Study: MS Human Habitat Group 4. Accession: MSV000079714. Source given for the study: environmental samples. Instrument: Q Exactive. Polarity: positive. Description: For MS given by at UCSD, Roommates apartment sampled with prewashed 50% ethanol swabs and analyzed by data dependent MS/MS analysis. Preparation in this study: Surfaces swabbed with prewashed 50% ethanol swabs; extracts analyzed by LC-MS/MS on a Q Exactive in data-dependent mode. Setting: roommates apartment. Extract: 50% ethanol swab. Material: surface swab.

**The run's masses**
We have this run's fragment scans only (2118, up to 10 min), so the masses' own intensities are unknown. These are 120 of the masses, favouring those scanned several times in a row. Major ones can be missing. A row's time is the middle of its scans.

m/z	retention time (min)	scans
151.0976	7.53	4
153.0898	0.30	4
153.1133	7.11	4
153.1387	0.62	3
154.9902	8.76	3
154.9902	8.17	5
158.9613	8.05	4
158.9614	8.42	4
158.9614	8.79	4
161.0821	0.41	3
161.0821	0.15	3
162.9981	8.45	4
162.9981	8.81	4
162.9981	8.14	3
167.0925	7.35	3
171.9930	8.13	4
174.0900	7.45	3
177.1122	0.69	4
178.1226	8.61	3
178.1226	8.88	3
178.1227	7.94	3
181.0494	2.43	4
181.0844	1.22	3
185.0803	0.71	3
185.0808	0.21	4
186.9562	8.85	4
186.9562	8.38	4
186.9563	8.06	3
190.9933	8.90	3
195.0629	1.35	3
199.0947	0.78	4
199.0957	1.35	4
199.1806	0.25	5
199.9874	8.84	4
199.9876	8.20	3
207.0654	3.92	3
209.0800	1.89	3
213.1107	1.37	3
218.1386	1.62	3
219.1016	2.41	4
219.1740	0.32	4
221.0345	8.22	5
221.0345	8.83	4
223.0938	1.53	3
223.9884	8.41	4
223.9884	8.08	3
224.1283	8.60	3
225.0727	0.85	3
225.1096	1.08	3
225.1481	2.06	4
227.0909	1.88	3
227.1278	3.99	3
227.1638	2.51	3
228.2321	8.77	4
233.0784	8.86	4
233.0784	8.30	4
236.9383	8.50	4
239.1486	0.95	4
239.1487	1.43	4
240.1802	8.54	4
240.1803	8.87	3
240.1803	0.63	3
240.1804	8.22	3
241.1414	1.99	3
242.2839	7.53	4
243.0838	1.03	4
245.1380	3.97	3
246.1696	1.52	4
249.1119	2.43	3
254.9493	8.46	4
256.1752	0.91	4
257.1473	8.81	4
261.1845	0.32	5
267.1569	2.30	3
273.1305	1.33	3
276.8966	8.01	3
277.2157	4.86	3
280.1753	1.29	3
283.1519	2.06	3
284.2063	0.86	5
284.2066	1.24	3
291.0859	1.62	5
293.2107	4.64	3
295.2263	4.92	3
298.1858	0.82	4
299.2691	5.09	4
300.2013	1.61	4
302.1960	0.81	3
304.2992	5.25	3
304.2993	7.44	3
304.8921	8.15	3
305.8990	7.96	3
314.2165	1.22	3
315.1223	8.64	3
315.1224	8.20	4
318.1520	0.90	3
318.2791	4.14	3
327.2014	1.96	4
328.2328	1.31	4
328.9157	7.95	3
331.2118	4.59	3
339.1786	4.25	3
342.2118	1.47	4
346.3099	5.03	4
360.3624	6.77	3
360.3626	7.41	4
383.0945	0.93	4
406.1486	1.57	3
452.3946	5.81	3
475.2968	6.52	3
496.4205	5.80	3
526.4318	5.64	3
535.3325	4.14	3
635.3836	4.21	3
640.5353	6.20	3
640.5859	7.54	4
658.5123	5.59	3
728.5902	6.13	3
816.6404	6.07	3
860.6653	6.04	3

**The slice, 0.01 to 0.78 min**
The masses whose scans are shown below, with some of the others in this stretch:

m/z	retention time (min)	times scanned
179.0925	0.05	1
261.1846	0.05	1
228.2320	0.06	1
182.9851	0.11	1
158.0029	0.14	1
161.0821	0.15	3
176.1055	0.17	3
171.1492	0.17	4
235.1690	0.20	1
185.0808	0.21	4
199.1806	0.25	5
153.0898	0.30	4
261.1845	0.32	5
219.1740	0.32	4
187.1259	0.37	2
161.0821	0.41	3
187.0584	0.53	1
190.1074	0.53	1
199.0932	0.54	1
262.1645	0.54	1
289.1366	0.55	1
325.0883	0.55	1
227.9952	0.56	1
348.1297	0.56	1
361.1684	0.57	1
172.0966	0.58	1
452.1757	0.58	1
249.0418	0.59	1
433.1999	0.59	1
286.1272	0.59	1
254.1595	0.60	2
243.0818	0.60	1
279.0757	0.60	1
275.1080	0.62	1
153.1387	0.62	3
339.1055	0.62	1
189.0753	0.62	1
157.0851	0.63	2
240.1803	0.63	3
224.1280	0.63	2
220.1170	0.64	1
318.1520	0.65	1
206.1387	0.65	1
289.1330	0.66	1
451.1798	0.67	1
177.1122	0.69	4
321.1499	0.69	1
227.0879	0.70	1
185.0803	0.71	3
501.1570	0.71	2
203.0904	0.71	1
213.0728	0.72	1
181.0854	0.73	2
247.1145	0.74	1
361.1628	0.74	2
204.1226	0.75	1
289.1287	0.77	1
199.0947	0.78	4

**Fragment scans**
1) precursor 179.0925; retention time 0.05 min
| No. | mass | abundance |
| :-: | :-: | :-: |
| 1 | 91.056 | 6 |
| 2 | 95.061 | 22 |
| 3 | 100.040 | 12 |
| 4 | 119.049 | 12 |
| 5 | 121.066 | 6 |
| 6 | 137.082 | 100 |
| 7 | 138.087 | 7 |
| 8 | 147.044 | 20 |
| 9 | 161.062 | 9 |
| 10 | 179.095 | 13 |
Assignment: Ion formula probably C8H11N4O+.
Peak assignments: m/z 95.061 C5H7N2+ loss of C3H4N2O; m/z 137.082 C6H9N4+ loss of C2H2O; m/z 147.044 C7H5N3O+•; m/z 179.095 precursor

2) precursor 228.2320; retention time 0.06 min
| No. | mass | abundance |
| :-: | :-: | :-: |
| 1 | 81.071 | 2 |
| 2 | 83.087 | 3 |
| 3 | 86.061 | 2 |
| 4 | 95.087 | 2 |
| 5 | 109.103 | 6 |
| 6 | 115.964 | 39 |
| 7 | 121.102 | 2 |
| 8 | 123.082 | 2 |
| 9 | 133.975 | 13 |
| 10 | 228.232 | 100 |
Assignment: The ion is C14H30NO+. This scan alone may not settle the call.

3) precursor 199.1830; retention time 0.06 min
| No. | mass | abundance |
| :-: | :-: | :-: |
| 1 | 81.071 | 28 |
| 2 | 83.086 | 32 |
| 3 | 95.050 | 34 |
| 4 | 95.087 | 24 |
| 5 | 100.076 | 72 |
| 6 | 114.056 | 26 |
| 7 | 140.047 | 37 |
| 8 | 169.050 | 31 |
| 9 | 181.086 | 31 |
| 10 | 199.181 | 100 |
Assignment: Small ions: 83.086 C6H11+.

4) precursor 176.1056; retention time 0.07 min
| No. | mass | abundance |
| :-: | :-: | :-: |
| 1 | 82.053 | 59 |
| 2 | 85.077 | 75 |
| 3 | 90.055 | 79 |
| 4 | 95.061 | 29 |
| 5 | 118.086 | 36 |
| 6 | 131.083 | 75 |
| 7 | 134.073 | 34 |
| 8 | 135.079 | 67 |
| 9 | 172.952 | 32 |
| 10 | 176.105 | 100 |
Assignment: Not annotated.

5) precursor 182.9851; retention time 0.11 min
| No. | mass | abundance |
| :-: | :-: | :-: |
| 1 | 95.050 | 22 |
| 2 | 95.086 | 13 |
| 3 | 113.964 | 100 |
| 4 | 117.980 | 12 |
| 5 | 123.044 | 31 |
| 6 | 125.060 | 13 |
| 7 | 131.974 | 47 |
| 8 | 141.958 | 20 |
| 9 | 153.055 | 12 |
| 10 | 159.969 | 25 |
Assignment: Likely iron adduct ion: FeC5H7N2O2+.

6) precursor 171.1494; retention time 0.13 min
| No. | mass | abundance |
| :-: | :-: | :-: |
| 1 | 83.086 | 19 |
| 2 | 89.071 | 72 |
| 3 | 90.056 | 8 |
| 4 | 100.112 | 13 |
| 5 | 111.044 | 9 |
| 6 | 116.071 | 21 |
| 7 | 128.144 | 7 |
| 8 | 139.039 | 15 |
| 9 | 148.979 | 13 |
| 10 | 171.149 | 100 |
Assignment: C9H19N2O+; most likely C9H18N2O as [M+H]+. No structure assigned.
Peak assignments: m/z 83.086 C6H11+ loss of C3H8N2O; m/z 89.071 C3H9N2O+ loss of C6H10; m/z 100.112 C6H14N+ loss of C3H5NO; m/z 128.144 C8H18N+ loss of HNCO; m/z 171.149 precursor
Ranked candidates for C9H18N2O [M+H]+: 3-Cyclohexyl-1,1-dimethylurea, CN(C)C(=O)NC1CCCCC1, p=0.24; 1-Cyclohexyl-3-ethylurea, CCNC(=O)NC1CCCCC1, p=0.05; something else, p=0.71

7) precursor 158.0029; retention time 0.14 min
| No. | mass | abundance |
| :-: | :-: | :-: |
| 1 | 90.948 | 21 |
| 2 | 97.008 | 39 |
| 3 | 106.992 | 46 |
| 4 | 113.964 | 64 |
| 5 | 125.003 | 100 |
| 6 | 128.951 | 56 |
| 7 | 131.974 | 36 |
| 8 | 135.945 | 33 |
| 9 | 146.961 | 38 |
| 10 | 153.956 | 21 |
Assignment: Likely inorganic or metal-containing ion. This scan alone may not settle the call.

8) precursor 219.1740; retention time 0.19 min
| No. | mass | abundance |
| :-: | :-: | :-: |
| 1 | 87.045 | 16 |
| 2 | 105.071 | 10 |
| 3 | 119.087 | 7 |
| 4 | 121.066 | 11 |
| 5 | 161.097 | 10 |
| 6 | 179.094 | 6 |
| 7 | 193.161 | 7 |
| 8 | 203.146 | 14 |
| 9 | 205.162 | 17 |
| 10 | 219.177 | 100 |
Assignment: Small ions: 105.071 C8H9+.

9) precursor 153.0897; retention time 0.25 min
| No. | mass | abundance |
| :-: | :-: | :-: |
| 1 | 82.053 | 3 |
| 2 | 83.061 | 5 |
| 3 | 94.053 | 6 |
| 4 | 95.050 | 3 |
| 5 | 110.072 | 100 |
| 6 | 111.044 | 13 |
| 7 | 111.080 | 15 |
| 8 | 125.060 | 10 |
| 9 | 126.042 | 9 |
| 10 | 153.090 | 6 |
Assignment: C9H13O2+; most likely C9H12O2 as [M+H]+. No structure assigned.

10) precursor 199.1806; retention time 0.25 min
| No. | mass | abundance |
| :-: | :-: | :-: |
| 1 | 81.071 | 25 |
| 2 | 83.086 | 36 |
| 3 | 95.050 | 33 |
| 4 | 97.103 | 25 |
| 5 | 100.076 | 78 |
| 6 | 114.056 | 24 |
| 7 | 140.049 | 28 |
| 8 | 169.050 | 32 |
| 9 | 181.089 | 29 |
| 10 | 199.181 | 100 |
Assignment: Ion formula probably C11H23N2O+. This scan alone may not settle the call.

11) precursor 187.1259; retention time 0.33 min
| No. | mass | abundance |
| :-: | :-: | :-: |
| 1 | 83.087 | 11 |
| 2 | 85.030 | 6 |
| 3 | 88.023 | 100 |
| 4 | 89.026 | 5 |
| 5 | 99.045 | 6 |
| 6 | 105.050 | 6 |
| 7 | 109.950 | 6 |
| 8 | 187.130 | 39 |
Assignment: The ion is C9H19N2S+. This scan alone may not settle the call.

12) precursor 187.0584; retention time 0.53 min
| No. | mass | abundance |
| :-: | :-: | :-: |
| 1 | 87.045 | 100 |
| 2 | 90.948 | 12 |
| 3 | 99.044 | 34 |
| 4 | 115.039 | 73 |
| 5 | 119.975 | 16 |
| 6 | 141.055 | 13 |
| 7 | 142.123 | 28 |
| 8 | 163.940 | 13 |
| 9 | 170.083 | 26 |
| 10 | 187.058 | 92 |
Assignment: Ion formula probably C6H12NaO5+. The call may need more than this one scan.
Peak assignments: m/z 87.045 C4H7O2+; m/z 99.044 C5H7O2+; m/z 115.039 C5H7O3+; m/z 187.058 precursor

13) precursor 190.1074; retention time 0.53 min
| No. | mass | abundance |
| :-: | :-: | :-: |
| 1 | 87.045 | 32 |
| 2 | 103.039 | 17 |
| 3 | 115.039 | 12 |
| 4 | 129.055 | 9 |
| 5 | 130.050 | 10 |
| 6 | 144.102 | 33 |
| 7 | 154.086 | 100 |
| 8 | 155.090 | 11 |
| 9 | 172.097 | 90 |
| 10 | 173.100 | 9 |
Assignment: The ion is C8H16NO4+.
Peak assignments: m/z 87.045 C4H7O2+; m/z 103.039 C4H7O3+ loss of C4H9NO; m/z 115.039 C5H7O3+ loss of C3H9NO; m/z 129.055 C6H9O3+ loss of C2H7NO; m/z 130.050 C5H8NO3+ loss of C3H8O; m/z 144.102 C7H14NO2+ loss of CH2O2; m/z 154.086 C8H12NO2+ loss of 2 H2O; m/z 172.097 C8H14NO3+ loss of H2O

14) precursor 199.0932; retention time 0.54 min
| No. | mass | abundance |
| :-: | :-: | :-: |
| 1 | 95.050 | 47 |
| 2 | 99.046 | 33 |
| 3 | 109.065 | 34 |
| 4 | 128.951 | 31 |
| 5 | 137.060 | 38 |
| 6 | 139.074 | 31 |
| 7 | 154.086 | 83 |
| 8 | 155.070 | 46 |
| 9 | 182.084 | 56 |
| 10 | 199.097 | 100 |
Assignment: No annotation.

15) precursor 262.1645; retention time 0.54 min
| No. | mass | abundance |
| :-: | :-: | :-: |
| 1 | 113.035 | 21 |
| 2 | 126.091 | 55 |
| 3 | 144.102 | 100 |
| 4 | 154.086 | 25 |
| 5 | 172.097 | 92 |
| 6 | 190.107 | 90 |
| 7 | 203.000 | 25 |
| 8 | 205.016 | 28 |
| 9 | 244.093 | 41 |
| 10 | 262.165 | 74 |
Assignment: C12H24NO5+; most likely C12H23NO5 as [M+H]+. No structure assigned. Likely class: Carboxylic acids and derivatives.
Peak assignments: m/z 126.091 C7H12NO+; m/z 144.102 C7H14NO2+; m/z 172.097 C8H14NO3+ loss of C4H10O2; m/z 190.107 C8H16NO4+ loss of C4H8O; m/z 262.165 precursor

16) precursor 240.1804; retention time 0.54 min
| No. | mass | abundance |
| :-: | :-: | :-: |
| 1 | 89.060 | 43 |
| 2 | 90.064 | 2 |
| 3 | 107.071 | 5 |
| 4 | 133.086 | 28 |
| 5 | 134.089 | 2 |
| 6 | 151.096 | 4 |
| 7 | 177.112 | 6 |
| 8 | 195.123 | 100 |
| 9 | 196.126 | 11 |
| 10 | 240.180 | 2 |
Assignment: [M+NH4]+ of C10H22O5, probably 3,6,9,12-Tetraoxatetradecan-1-ol, CCOCCOCCOCCOCCO. Likely class: Organooxygen compounds.
Peak assignments: m/z 89.060 C4H9O2+; m/z 107.071 C4H11O3+; m/z 151.096 C6H15O4+ loss of C4H11NO; m/z 177.112 C8H17O4+; m/z 195.123 C8H19O5+ loss of C2H7N; m/z 240.180 precursor
Ranked candidates for C10H22O5 [M+NH4]+: 3,6,9,12-Tetraoxatetradecan-1-ol, CCOCCOCCOCCOCCO, p=0.73; something else, p=0.27

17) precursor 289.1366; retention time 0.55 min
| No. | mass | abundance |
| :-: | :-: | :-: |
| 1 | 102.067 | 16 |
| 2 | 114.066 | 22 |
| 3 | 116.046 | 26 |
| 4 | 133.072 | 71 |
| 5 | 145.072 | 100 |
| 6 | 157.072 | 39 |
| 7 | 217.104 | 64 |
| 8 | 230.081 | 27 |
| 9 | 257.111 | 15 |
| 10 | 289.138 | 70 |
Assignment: The ion is C8H17N8O4+.
Peak assignments: m/z 102.067 C3H8N3O+; m/z 114.066 C4H8N3O+; m/z 116.046 C3H6N3O2+; m/z 145.072 C4H9N4O2+; m/z 157.072 C5H9N4O2+; m/z 217.104 C6H13N6O3+ loss of C2H4N2O; m/z 289.138 precursor

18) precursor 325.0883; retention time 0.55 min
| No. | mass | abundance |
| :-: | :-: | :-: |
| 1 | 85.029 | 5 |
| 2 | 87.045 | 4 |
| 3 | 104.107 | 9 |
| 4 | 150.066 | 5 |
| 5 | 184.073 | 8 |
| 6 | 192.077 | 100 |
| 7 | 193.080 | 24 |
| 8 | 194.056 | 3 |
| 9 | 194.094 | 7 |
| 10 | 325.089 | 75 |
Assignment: Ion formula probably C13H18NaO8+.
Peak assignments: m/z 85.029 C4H5O2+; m/z 325.089 precursor

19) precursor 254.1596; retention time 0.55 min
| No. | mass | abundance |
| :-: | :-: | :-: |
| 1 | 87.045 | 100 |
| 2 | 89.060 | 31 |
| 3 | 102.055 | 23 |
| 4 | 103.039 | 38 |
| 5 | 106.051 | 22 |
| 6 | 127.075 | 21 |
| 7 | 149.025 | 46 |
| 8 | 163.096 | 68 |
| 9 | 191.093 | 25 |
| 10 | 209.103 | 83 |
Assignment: Ion formula probably C10H24NO6+.

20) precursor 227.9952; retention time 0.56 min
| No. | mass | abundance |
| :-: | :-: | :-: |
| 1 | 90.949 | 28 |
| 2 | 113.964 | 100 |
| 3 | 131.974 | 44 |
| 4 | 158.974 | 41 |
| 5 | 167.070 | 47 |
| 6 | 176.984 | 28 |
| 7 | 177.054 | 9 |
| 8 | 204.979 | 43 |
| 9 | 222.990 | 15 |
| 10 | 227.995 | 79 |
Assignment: Likely iron adduct ion: FeC7H10NO4+.

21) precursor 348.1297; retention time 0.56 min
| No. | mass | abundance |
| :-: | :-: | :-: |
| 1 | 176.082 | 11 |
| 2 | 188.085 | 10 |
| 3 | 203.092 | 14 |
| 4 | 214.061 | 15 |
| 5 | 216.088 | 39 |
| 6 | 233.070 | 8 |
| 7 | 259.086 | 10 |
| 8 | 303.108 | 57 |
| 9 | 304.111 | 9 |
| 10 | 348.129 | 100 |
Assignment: Likely Kinetin Riboside, OCC1OC(n2cnc3c(NCc4ccco4)ncnc32)C(O)C1O or a close isomer (C15H17N5O5, [M+H]+).
Peak assignments: m/z 176.082 C9H10N3O+; m/z 214.061 C11H8N3O2+; m/z 216.088 C10H10N5O+; m/z 259.086 C15H9N5+•; m/z 303.108 C14H15N4O4+ loss of CH3NO; m/z 348.129 precursor
Ranked candidates for C15H17N5O5 [M+H]+: Kinetin Riboside, OCC1OC(n2cnc3c(NCc4ccco4)ncnc32)C(O)C1O, p=0.47; CC#Cc1nc(N)c2c(C(N)=O)cn(C3OC(CO)C(O)C3O)c2n1, p=0.06; something else, p=0.47

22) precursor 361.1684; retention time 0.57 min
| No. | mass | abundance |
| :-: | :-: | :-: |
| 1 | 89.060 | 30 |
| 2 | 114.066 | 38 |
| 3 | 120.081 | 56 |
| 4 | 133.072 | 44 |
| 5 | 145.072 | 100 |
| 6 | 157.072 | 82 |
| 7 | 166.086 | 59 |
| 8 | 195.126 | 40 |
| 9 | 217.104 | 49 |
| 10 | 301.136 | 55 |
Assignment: Small ions: 120.081 C8H10N+, 114.066 C4H8N3O+, 89.060 C4H9O2+. Often a marker: 120.081 (phenylalanine immonium), 89.060 (polyethylene glycol unit); isomers are possible.

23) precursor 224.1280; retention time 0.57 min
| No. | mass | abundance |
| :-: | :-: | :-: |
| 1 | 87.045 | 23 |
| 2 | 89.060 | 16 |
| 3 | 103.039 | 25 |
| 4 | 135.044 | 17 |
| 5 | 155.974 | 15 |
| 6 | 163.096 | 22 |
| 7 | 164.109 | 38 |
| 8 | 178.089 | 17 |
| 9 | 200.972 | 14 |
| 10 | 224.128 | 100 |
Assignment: Ion formula probably C12H18NO3+.

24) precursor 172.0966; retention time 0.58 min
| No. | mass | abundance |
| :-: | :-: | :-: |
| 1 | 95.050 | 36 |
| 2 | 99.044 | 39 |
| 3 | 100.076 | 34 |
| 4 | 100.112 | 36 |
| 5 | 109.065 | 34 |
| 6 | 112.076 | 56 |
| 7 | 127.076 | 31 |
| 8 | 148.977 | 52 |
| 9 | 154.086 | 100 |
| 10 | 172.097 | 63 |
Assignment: The ion is C8H14NO3+.
Peak assignments: m/z 95.050 C6H7O+ loss of C2H7NO2; m/z 99.044 C5H7O2+ loss of C3H7NO; m/z 100.076 C5H10NO+ loss of C3H4O2; m/z 100.112 C6H14N+ loss of C2O3; m/z 109.065 C7H9O+ loss of CH5NO2; m/z 112.076 C6H10NO+ loss of C2H4O2; m/z 127.076 C7H11O2+ loss of CH3NO; m/z 154.086 C8H12NO2+ loss of H2O; m/z 172.097 precursor

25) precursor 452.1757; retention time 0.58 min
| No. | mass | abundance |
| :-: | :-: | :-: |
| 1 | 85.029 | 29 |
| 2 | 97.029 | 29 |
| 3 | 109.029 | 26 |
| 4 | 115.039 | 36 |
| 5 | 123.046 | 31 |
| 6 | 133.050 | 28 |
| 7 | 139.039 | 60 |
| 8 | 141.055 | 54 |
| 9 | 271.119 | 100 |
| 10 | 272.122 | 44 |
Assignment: Ion formula probably C18H30NO12+.
Peak assignments: m/z 85.029 C4H5O2+; m/z 97.029 C5H5O2+; m/z 109.029 C6H5O2+; m/z 115.039 C5H7O3+; m/z 133.050 C5H9O4+; m/z 139.039 C7H7O3+; m/z 141.055 C7H9O3+; m/z 271.119 C13H19O6+

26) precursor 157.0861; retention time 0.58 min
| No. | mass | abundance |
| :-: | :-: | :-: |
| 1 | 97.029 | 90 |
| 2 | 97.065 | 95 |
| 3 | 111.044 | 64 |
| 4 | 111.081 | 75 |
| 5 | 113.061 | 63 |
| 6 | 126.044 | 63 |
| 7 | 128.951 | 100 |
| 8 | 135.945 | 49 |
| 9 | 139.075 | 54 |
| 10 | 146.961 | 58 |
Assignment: C8H13O3+; most likely C8H12O3 as [M+H]+. No structure assigned. Some main peaks are unassigned, so the spectrum may be mixed.

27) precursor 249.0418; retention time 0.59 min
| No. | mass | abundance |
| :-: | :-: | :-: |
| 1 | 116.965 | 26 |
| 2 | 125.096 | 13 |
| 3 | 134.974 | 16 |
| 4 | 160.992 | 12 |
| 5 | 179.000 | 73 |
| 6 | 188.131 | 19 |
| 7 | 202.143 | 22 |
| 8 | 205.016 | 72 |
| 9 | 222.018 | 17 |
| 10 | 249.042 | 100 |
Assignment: Not annotated.

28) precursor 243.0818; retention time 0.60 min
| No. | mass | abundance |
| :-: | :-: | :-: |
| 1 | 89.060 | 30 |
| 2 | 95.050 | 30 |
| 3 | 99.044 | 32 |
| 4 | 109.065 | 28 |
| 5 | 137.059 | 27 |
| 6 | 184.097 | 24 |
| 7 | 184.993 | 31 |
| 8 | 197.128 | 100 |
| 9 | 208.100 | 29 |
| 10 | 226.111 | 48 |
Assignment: Small ions: 109.065 C7H9O+, 99.044 C5H7O2+, 95.050 C6H7O+, 89.060 C4H9O2+. Often a marker: 89.060 (polyethylene glycol unit); isomers are possible.

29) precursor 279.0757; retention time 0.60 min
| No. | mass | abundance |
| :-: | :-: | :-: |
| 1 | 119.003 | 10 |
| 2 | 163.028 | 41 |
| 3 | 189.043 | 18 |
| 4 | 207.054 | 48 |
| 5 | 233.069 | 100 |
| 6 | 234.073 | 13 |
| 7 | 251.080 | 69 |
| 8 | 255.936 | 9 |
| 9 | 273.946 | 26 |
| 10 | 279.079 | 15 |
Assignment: Likely metal adduct ion.

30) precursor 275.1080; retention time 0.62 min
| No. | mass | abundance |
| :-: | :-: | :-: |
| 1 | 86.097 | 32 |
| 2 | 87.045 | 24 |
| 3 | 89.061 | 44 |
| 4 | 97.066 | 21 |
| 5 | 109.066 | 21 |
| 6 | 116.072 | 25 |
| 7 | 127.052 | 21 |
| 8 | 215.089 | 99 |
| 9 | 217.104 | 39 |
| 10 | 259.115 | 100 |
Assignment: Small ions: 86.097 C5H12N+. Often a marker: 86.097 (leucine or isoleucine immonium); isomers are possible.

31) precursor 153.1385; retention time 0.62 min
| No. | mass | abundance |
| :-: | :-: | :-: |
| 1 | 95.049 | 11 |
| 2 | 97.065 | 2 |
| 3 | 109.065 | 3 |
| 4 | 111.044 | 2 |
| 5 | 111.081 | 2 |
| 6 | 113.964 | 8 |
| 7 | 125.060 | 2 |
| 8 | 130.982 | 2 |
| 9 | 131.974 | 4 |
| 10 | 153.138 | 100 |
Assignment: Ion formula probably C9H17N2+. Another ion of the same compound would help confirm this.

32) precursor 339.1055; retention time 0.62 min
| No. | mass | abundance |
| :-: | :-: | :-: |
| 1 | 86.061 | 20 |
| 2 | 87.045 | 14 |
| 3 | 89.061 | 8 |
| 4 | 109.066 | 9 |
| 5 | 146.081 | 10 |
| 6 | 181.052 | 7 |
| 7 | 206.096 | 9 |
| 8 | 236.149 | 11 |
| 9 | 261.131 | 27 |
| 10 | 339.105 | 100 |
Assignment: Ion formula probably C14H20NaO8+. This scan alone may not settle the call.

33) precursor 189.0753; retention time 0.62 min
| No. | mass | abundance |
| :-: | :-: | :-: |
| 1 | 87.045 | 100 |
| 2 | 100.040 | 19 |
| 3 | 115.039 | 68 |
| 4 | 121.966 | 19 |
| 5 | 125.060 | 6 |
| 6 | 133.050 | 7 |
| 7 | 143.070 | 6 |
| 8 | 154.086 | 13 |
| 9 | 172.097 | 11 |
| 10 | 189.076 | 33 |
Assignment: The ion is C8H13O5+.
Peak assignments: m/z 87.045 C4H7O2+; m/z 115.039 C5H7O3+ loss of C3H6O2; m/z 125.060 C7H9O2+ loss of CH2O2 + H2O; m/z 133.050 C5H9O4+ loss of C3H4O; m/z 143.070 C7H11O3+ loss of CH2O2; m/z 189.076 precursor

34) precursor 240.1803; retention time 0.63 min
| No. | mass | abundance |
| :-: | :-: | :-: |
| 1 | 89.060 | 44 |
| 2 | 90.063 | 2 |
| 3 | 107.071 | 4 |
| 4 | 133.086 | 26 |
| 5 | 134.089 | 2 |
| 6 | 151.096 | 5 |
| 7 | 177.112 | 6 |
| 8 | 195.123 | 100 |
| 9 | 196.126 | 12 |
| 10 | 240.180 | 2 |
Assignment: [M+NH4]+ of C10H22O5, probably 3,6,9,12-Tetraoxatetradecan-1-ol, CCOCCOCCOCCOCCO. Likely class: Organooxygen compounds.
Peak assignments: m/z 89.060 C4H9O2+; m/z 107.071 C4H11O3+; m/z 151.096 C6H15O4+ loss of C4H11NO; m/z 177.112 C8H17O4+; m/z 195.123 C8H19O5+ loss of C2H7N; m/z 240.180 precursor
Ranked candidates for C10H22O5 [M+NH4]+: 3,6,9,12-Tetraoxatetradecan-1-ol, CCOCCOCCOCCOCCO, p=0.73; something else, p=0.27

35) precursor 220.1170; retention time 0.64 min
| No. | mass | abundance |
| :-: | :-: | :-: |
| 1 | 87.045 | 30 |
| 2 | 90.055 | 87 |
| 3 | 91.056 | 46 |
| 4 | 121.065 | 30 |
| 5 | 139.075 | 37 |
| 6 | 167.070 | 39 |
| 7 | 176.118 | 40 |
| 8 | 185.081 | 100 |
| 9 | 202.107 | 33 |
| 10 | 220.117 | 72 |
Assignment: Ion formula probably C9H18NO5+.
Peak assignments: m/z 87.045 C4H7O2+; m/z 90.055 C3H8NO2+; m/z 121.065 C8H9O+; m/z 139.075 C8H11O2+; m/z 167.070 C9H11O3+ loss of 2 H2O + NH3; m/z 185.081 C9H13O4+ loss of H2O + NH3; m/z 202.107 C9H16NO4+ loss of H2O; m/z 220.117 precursor

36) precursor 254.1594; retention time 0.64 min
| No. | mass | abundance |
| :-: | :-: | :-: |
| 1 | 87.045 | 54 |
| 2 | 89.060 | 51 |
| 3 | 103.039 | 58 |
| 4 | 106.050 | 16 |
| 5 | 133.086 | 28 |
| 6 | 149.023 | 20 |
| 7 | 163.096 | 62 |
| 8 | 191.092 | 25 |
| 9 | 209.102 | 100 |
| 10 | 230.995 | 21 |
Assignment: C10H24NO6+; most likely C10H20O6 as [M+NH4]+. No structure assigned.
Peak assignments: m/z 87.045 C4H7O2+; m/z 89.060 C4H9O2+; m/z 103.039 C4H7O3+; m/z 163.096 C7H15O4+ loss of C3H9NO2; m/z 191.092 C8H15O5+; m/z 209.102 C8H17O6+ loss of C2H7N

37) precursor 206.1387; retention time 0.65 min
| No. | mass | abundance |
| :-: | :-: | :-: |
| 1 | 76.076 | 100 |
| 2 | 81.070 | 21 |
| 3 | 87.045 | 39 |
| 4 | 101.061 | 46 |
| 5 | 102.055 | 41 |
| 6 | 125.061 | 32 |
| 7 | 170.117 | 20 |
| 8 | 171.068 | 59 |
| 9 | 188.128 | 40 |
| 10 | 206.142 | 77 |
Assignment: Mass differences fit H2O to 188.128, 2 H2O to 170.117. Small ions: 102.055 C4H8NO2+, 87.045 C4H7O2+, 76.076 C3H10NO+.

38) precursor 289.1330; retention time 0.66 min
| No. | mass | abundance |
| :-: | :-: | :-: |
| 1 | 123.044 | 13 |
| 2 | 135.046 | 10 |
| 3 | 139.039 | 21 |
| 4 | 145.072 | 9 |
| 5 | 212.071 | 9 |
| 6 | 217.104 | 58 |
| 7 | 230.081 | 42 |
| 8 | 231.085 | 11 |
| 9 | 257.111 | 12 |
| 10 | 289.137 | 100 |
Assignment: Small ions: 123.044 C7H7O2+.

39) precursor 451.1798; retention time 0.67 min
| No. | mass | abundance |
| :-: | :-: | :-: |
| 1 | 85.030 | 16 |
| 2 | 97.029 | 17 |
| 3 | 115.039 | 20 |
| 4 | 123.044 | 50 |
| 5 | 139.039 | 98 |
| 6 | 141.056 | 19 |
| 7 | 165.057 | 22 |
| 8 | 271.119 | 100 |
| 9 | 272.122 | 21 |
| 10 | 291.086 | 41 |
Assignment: Mass differences fit C6H12O6 to 271.119. Small ions: 115.039 C5H7O3+, 97.029 C5H5O2+.

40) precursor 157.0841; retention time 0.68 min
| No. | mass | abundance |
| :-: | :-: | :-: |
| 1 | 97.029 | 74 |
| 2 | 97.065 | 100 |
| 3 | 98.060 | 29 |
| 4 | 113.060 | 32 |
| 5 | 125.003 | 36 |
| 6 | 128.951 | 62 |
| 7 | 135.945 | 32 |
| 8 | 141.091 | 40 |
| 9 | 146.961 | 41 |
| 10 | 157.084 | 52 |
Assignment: Ion formula probably C6H14NaO3+. The call may need more than this one scan. Some main peaks are unassigned, so the spectrum may be mixed.

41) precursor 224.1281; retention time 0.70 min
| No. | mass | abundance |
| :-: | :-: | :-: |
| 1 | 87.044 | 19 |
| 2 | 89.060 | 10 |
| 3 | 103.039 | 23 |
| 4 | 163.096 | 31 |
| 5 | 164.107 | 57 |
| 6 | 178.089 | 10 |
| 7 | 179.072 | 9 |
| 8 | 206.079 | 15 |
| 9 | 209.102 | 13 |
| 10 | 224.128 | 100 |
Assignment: Ion formula probably C12H18NO3+.
Peak assignments: m/z 87.044 C4H7O2+; m/z 103.039 C4H7O3+; m/z 164.107 C10H14NO+ loss of C2H4O2; m/z 224.128 precursor

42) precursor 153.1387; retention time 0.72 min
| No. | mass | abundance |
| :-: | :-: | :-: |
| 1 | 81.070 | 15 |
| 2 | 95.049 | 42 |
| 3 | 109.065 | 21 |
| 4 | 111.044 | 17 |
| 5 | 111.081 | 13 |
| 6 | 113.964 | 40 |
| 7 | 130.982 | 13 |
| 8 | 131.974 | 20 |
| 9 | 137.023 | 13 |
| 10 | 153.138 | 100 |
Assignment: Ion formula probably C9H17N2+. Another ion of the same compound would help confirm this. Some main peaks are unassigned, so the spectrum may be mixed.

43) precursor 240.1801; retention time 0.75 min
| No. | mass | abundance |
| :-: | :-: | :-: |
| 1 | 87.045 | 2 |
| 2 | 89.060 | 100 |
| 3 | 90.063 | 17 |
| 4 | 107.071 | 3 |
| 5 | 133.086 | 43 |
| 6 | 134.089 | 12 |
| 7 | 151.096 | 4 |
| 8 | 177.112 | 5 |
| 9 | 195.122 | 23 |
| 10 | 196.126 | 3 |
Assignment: [M+NH4]+ of C10H22O5, probably 3,6,9,12-Tetraoxatetradecan-1-ol, CCOCCOCCOCCOCCO. Likely class: Organooxygen compounds.
Peak assignments: m/z 89.060 C4H9O2+; m/z 151.096 C6H15O4+ loss of C4H11NO; m/z 177.112 C8H17O4+; m/z 195.122 C8H19O5+ loss of C2H7N
Ranked candidates for C10H22O5 [M+NH4]+: 3,6,9,12-Tetraoxatetradecan-1-ol, CCOCCOCCOCCOCCO, p=0.76; something else, p=0.24

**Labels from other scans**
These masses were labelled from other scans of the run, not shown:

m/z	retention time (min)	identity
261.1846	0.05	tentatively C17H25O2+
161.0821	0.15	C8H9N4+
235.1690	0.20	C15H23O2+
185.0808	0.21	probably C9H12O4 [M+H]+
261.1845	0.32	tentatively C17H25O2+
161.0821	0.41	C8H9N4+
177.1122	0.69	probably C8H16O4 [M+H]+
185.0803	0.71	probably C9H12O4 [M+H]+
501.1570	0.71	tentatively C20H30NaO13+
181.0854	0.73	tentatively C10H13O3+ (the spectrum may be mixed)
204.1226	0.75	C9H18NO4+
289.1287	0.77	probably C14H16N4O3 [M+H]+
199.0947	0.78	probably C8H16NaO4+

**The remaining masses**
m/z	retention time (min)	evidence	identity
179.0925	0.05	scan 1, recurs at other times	tentatively C8H11N4O+ (perhaps background, or a peak's tail)
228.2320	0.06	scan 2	probably C14H30NO+
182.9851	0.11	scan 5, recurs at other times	probably an iron adduct ion (perhaps background, or a peak's tail)
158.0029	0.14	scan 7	probably an inorganic or metal-containing ion
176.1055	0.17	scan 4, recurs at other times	unassigned (perhaps background, or a peak's tail)
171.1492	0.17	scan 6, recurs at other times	probably C9H18N2O [M+H]+ (perhaps background, or a peak's tail)
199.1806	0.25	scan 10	tentatively C11H23N2O+
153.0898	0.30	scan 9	probably C9H12O2 [M+H]+
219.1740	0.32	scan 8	unassigned
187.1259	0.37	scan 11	probably C9H19N2S+
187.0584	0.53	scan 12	tentatively C6H12NaO5+
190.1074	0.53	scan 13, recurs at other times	C8H16NO4+ (perhaps background, or a peak's tail)
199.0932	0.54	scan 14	unassigned
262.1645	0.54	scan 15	probably C12H23NO5 [M+H]+
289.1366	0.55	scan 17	C8H17N8O4+
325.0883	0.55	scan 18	tentatively C13H18NaO8+
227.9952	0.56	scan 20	probably an iron adduct ion
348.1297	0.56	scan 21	likely Kinetin Riboside or an isomer, C15H17N5O5 [M+H]+
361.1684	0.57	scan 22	unassigned
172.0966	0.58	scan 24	C8H14NO3+
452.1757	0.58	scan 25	tentatively C18H30NO12+
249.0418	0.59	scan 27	unassigned
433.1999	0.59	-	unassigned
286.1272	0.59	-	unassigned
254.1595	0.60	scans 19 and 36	probably C10H20O6 [M+NH4]+
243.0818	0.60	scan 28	unassigned
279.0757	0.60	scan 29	probably a metal adduct ion
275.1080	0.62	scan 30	unassigned
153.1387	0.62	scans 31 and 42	tentatively C9H17N2+
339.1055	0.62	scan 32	tentatively C14H20NaO8+
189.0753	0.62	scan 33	C8H13O5+
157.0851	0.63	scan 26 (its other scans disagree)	probably C8H12O3 [M+H]+ (the spectrum may be mixed)
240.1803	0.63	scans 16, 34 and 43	likely 3,6,9,12-Tetraoxatetradecan-1-ol, C10H22O5 [M+NH4]+, usually a lab contaminant
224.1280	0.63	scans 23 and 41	tentatively C12H18NO3+
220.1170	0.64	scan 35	tentatively C9H18NO5+
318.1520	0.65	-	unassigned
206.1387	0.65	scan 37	unassigned
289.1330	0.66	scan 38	unassigned
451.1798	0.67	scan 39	unassigned
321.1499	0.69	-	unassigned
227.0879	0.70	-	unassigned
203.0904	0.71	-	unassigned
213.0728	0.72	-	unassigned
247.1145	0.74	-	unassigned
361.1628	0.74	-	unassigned